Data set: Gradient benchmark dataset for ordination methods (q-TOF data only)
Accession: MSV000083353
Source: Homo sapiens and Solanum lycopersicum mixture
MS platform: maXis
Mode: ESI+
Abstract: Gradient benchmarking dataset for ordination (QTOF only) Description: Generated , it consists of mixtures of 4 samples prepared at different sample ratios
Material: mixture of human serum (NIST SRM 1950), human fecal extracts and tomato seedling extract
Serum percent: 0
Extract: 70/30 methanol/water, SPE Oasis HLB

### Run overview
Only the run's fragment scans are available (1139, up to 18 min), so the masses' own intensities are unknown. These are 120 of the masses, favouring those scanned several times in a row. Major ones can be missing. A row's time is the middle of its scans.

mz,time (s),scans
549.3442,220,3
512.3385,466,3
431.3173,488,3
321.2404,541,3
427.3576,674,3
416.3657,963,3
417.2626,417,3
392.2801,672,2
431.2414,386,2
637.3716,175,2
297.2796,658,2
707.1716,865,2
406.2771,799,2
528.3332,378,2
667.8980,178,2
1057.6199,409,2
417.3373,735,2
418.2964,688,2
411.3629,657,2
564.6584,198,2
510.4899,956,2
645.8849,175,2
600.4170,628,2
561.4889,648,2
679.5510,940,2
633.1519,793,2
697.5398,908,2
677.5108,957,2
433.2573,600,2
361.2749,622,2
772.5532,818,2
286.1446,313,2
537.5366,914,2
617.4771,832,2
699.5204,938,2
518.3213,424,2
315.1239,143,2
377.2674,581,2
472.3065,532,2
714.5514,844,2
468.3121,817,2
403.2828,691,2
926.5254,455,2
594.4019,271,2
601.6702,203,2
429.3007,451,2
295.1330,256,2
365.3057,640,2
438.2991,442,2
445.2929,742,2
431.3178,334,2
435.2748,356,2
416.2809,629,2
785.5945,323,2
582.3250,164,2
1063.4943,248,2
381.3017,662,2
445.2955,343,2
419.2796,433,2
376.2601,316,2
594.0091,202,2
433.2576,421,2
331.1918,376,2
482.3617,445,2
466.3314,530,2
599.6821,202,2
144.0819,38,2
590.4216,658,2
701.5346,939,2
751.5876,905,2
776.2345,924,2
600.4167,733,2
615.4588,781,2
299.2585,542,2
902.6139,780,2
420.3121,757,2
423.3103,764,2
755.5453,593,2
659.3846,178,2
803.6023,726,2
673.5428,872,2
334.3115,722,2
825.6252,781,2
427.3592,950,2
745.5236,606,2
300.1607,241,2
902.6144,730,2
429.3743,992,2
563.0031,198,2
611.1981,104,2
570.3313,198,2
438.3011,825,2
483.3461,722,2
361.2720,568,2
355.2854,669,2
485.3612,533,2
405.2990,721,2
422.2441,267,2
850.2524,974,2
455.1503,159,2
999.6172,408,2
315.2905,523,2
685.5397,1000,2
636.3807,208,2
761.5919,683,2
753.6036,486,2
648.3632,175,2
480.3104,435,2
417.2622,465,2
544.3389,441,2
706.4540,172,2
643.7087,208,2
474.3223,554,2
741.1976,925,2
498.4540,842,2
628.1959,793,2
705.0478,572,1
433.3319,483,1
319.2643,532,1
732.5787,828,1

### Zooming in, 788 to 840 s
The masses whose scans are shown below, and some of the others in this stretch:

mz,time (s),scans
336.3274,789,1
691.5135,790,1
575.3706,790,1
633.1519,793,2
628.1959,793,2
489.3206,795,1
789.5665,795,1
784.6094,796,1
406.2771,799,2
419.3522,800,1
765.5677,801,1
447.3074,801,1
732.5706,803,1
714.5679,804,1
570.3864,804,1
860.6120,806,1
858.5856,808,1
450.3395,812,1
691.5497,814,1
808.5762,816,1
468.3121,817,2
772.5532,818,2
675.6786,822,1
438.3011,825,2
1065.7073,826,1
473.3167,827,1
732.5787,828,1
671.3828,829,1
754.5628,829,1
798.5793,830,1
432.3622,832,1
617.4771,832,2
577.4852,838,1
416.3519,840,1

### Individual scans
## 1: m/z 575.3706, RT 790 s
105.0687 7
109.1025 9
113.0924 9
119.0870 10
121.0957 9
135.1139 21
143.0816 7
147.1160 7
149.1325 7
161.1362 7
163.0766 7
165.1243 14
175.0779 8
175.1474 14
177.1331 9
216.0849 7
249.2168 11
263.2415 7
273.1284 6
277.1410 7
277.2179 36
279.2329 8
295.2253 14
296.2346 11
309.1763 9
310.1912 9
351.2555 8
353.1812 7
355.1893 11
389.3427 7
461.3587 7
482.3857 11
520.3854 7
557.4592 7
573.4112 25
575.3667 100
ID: By mass alone: 149.1325 C11H17+, 143.0816 C6H11N2O2+.

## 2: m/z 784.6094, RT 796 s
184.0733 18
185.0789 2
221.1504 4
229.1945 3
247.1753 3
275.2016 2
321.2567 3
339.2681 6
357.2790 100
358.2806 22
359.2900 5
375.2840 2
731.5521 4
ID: C48H82NO7+; most likely C48H78O7 as [M+NH4]+. No structure assigned. (p = 0.89).
Chance of each structure for C48H78O7 [M+NH4]+: CC(CCC(=O)O)C1CCC2C3C(O)CC4CC(OC(=O)CCC(C)C5CCC6C7CCC8CC(O)CCC8(C)C7CC(O)C56C)CCC4(C)C3CCC12C, p=0.22; CC(CCC(=O)OC1CCC2(C)C(C1)CC(O)C1C2CCC2(C)C(C(C)CCC(=O)O)CCC12)C1CCC2C3C(O)CC4CC(O)CCC4(C)C3CCC12C, p=0.14; CC(CCC(=O)OC(=O)CCC(C)C1CCC2C3C(O)CC4CC(O)CCC4(C)C3CCC12C)C1CCC2C3C(O)CC4CC(O)CCC4(C)C3CCC12C, p=0.10; CC(CCC(=O)OC1CC2CC(O)CCC2(C)C2CCC3(C)C(C(C)CCC(=O)O)CCC3C12)C1CCC2C3C(O)CC4CC(O)CCC4(C)C3CCC12C, p=0.04; CC(CCC(=O)OC1CCC2(C)C(CCC3C2CC(O)C2(C)C(C(C)CCC(=O)O)CCC32)C1)C1CCC2C3CCC4CC(O)CCC4(C)C3CC(O)C12C, p=0.03; not listed, p=0.47
Annotated peaks: 339.2681: C24H35O+; 357.2790: C24H37O2+

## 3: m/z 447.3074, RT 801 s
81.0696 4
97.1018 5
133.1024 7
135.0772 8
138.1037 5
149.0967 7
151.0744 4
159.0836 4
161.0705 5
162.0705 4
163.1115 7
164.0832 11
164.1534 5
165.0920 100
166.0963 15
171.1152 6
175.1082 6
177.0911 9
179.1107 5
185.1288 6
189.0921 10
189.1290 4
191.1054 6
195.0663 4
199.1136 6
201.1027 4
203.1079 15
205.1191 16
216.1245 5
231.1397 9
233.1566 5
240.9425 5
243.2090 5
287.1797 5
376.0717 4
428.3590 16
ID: By mass alone: 149.0967 C10H13O+, 97.1018 C7H13+.

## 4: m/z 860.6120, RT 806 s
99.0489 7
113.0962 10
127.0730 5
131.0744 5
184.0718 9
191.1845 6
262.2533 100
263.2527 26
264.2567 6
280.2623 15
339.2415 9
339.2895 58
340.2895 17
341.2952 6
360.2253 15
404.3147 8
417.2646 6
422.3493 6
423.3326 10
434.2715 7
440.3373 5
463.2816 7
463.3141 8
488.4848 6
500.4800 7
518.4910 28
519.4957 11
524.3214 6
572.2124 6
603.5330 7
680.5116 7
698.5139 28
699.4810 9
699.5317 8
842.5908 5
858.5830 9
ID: Probably Hex2Cer 34:2;O2, C46H85NO13, as [M+H]+. (p = 0.76).
Annotated peaks: 113.0962: C7H13O+; 262.2533: C18H32N+; 339.2895: C21H39O3+; 404.3147: C25H42NO3+; 417.2646: C25H37O5+; 422.3493: C22H48NO6+; 423.3326: C22H47O7+; 434.2715: C28H36NO3+; 440.3373: C25H46NO5+; 488.4848: C33H62NO+; 603.5330: C39H71O4+; 680.5116: C39H70NO8+; 698.5139: C43H70O7+•

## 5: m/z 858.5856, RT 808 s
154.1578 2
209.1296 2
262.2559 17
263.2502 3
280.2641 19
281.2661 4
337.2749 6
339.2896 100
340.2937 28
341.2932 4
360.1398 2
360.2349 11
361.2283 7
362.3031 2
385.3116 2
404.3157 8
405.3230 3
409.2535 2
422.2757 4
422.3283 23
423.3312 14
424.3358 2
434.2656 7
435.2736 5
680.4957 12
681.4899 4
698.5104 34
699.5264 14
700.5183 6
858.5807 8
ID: Tentatively CCCCCCCCC=CCCCCCCCC(=O)OCC(COP(=O)(O)OCCNC(=O)CCCC(=O)O)OC(=O)CCCCCCCC=CCCCCCCCC or a related isomer (C46H84NO11P, [M+H]+). (p = 0.59).
Annotated peaks: 280.2641: C18H34NO+; 337.2749: C21H37O3+; 339.2896: C21H39O3+; 404.3157: C25H42NO3+; 422.2757: C20H40NO8+; 422.3283: C25H44NO4+; 423.3312: C22H47O7+; 434.2656: C21H41NO6P+; 435.2736: C25H39O6+; 858.5807: C46H85NO11P+ (precursor)

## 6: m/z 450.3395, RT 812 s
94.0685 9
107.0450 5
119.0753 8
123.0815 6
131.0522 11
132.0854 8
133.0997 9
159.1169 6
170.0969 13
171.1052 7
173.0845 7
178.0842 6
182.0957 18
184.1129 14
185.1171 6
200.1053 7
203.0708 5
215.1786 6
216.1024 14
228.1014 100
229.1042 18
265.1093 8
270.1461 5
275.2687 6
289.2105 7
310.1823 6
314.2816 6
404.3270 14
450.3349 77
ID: By mass alone: 170.0969 C12H12N+, 159.1169 C12H15+.

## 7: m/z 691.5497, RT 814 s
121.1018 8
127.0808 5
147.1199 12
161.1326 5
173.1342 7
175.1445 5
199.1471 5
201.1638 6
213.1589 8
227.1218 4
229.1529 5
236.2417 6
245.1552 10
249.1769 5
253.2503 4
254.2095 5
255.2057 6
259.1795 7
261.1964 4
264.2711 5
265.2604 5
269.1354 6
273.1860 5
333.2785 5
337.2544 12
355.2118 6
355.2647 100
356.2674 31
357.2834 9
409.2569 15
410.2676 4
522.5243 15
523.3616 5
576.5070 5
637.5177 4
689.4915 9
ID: By mass alone: 161.1326 C12H17+, 121.1018 C9H13+.

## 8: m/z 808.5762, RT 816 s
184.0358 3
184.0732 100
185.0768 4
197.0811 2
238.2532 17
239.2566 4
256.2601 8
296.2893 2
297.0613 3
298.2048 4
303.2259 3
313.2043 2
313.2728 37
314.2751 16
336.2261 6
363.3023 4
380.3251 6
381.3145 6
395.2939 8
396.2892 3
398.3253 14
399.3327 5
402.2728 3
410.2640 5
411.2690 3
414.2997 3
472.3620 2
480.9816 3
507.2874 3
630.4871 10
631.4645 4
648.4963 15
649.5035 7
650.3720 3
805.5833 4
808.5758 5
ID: Ion formula probably C42H83NO11P+. (p = 0.59).
Annotated peaks: 184.0732: C5H15NO4P+; 238.2532: C16H32N+; 313.2728: C19H37O3+; 363.3023: C20H44O3P+; 398.3253: C23H44NO4+; 630.4871: C35H69NO6P+; 648.4963: C35H71NO7P+; 649.5035: C39H69O7+; 808.5758: C42H83NO11P+ (precursor)

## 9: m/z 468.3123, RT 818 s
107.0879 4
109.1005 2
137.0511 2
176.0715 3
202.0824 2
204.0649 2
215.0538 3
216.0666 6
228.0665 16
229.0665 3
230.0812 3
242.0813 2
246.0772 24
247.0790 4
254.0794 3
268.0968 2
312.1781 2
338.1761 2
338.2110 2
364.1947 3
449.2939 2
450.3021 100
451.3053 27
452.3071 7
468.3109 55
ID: Composition C29H42NO4+; not identified further. (p = 0.92).
Annotated peaks: 216.0666: C12H10NO3+; 228.0665: C13H10NO3+; 246.0772: C13H12NO4+; 450.3021: C29H40NO3+ (H2O lost); 468.3109: C29H42NO4+ (precursor)

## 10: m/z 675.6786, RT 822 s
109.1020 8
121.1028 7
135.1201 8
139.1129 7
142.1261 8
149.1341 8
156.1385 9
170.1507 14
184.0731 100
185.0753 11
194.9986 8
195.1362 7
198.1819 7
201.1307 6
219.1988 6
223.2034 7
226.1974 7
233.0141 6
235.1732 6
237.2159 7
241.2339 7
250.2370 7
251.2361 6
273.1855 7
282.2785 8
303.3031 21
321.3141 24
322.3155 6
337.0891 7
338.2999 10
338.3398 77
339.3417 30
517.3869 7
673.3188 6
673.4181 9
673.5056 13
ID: By mass alone: 156.1385 C9H18NO+, 109.1020 C8H13+.

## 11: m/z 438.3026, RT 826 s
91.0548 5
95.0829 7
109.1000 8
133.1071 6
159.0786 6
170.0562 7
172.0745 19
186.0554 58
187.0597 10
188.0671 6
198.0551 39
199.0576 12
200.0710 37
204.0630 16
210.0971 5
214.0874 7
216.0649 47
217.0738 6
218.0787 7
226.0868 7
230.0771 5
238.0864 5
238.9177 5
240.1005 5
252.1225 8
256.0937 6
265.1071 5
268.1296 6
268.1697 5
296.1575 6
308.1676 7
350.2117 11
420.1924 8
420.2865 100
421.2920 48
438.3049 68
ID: By mass alone: 170.0562 C6H8N3O3+, 91.0548 C7H7+.

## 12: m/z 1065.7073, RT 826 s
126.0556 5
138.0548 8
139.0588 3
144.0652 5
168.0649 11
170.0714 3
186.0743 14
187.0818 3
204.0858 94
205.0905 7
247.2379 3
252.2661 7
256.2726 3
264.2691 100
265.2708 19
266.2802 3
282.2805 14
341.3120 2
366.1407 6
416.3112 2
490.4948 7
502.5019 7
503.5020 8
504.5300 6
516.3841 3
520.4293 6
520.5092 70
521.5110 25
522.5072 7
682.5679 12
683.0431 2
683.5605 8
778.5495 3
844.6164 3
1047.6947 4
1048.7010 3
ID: Ion formula probably C54H101N2O18+. This spectrum alone may not be enough to confirm it.

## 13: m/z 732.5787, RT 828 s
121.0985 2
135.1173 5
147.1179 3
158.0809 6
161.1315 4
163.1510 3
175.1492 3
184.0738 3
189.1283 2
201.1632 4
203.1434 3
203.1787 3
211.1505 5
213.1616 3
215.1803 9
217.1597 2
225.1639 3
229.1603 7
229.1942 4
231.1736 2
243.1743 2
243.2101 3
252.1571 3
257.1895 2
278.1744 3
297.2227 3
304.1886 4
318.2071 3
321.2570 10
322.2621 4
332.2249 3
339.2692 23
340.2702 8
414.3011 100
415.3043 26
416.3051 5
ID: C44H78NO7+; most likely C44H77NO7 as [M+H]+. No structure assigned. (p = 0.87).
Chance of each structure for C44H77NO7 [M+H]+: CCCCCCC(O)CCCCCCCCCCC(=O)OC1CCC2(C)C(CCC3C2CC(O)C2(C)C(C(C)CCC(=O)NCC(=O)O)CCC32)C1 (in silico), p=0.16; not listed, p=0.84
Annotated peaks: 135.1173: C10H15+; 158.0809: C7H12NO3+; 215.1803: C16H23+; 321.2570: C24H33+; 339.2692: C24H35O+; 414.3011: C26H40NO3+

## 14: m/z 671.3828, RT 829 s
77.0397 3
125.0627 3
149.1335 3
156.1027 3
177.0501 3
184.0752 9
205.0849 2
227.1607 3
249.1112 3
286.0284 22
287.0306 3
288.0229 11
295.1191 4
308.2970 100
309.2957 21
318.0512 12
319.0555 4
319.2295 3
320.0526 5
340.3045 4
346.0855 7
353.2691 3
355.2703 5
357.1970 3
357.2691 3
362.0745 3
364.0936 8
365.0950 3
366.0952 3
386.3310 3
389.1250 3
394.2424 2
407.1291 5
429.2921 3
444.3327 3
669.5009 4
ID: Ion formula probably C38H56ClN2O6+.

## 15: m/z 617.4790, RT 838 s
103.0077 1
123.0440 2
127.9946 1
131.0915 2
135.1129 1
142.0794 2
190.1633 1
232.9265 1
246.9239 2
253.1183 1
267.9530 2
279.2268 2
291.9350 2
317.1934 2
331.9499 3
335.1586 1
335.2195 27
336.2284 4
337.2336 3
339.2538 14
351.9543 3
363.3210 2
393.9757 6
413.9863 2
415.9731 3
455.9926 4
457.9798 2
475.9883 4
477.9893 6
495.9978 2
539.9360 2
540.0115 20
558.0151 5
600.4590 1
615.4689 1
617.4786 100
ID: By mass alone: 135.1129 C5H15N2O2+, 123.0440 C7H7O2+.

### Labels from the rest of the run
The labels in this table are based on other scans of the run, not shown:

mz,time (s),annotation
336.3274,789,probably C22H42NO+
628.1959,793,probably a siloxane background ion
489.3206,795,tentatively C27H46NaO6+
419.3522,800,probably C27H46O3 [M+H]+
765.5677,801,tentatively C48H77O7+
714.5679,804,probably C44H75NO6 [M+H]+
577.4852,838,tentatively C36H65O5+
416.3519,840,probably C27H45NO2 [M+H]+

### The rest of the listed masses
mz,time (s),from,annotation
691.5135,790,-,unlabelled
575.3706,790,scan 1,unlabelled
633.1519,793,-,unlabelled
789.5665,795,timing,probably [M+Na]+ of the molecule that gives 784.6094 (C48H78O7)
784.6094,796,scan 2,probably C48H78O7 [M+NH4]+
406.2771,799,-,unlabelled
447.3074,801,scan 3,unlabelled
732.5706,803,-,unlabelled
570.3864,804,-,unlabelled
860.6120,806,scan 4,"likely Hex2Cer 34:2;O2, C46H85NO13 [M+H]+"
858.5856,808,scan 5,"tentatively CCCCCCCCC=CCCCCCCCC(=O)OCC(COP(=O)(O)OCCNC(=O)CCCC(=O)O)OC(=O)CCCCCCCC=CCCCCCCCC or an isomer, C46H84NO11P [M+H]+"
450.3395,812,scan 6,unlabelled
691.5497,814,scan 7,unlabelled
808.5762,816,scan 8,tentatively C42H83NO11P+
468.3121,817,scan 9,C29H42NO4+
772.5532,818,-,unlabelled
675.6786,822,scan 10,unlabelled
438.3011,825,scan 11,unlabelled
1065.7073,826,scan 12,tentatively C54H101N2O18+
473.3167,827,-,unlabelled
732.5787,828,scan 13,probably C44H77NO7 [M+H]+
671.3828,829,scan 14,tentatively C38H56ClN2O6+
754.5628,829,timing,probably [M+Na]+ of the molecule that gives 732.5787 (C44H77NO7)
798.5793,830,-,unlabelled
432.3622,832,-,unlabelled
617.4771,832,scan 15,unlabelled

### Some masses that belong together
- At 796 s, 2 masses probably come from one molecule, C48H78O7: 784.6094 [M+NH4]+ and 789.5665 [M+Na]+.
- At 828 s, 2 masses probably come from one molecule, C44H77NO7: 732.5787 [M+H]+ and 754.5628 [M+Na]+.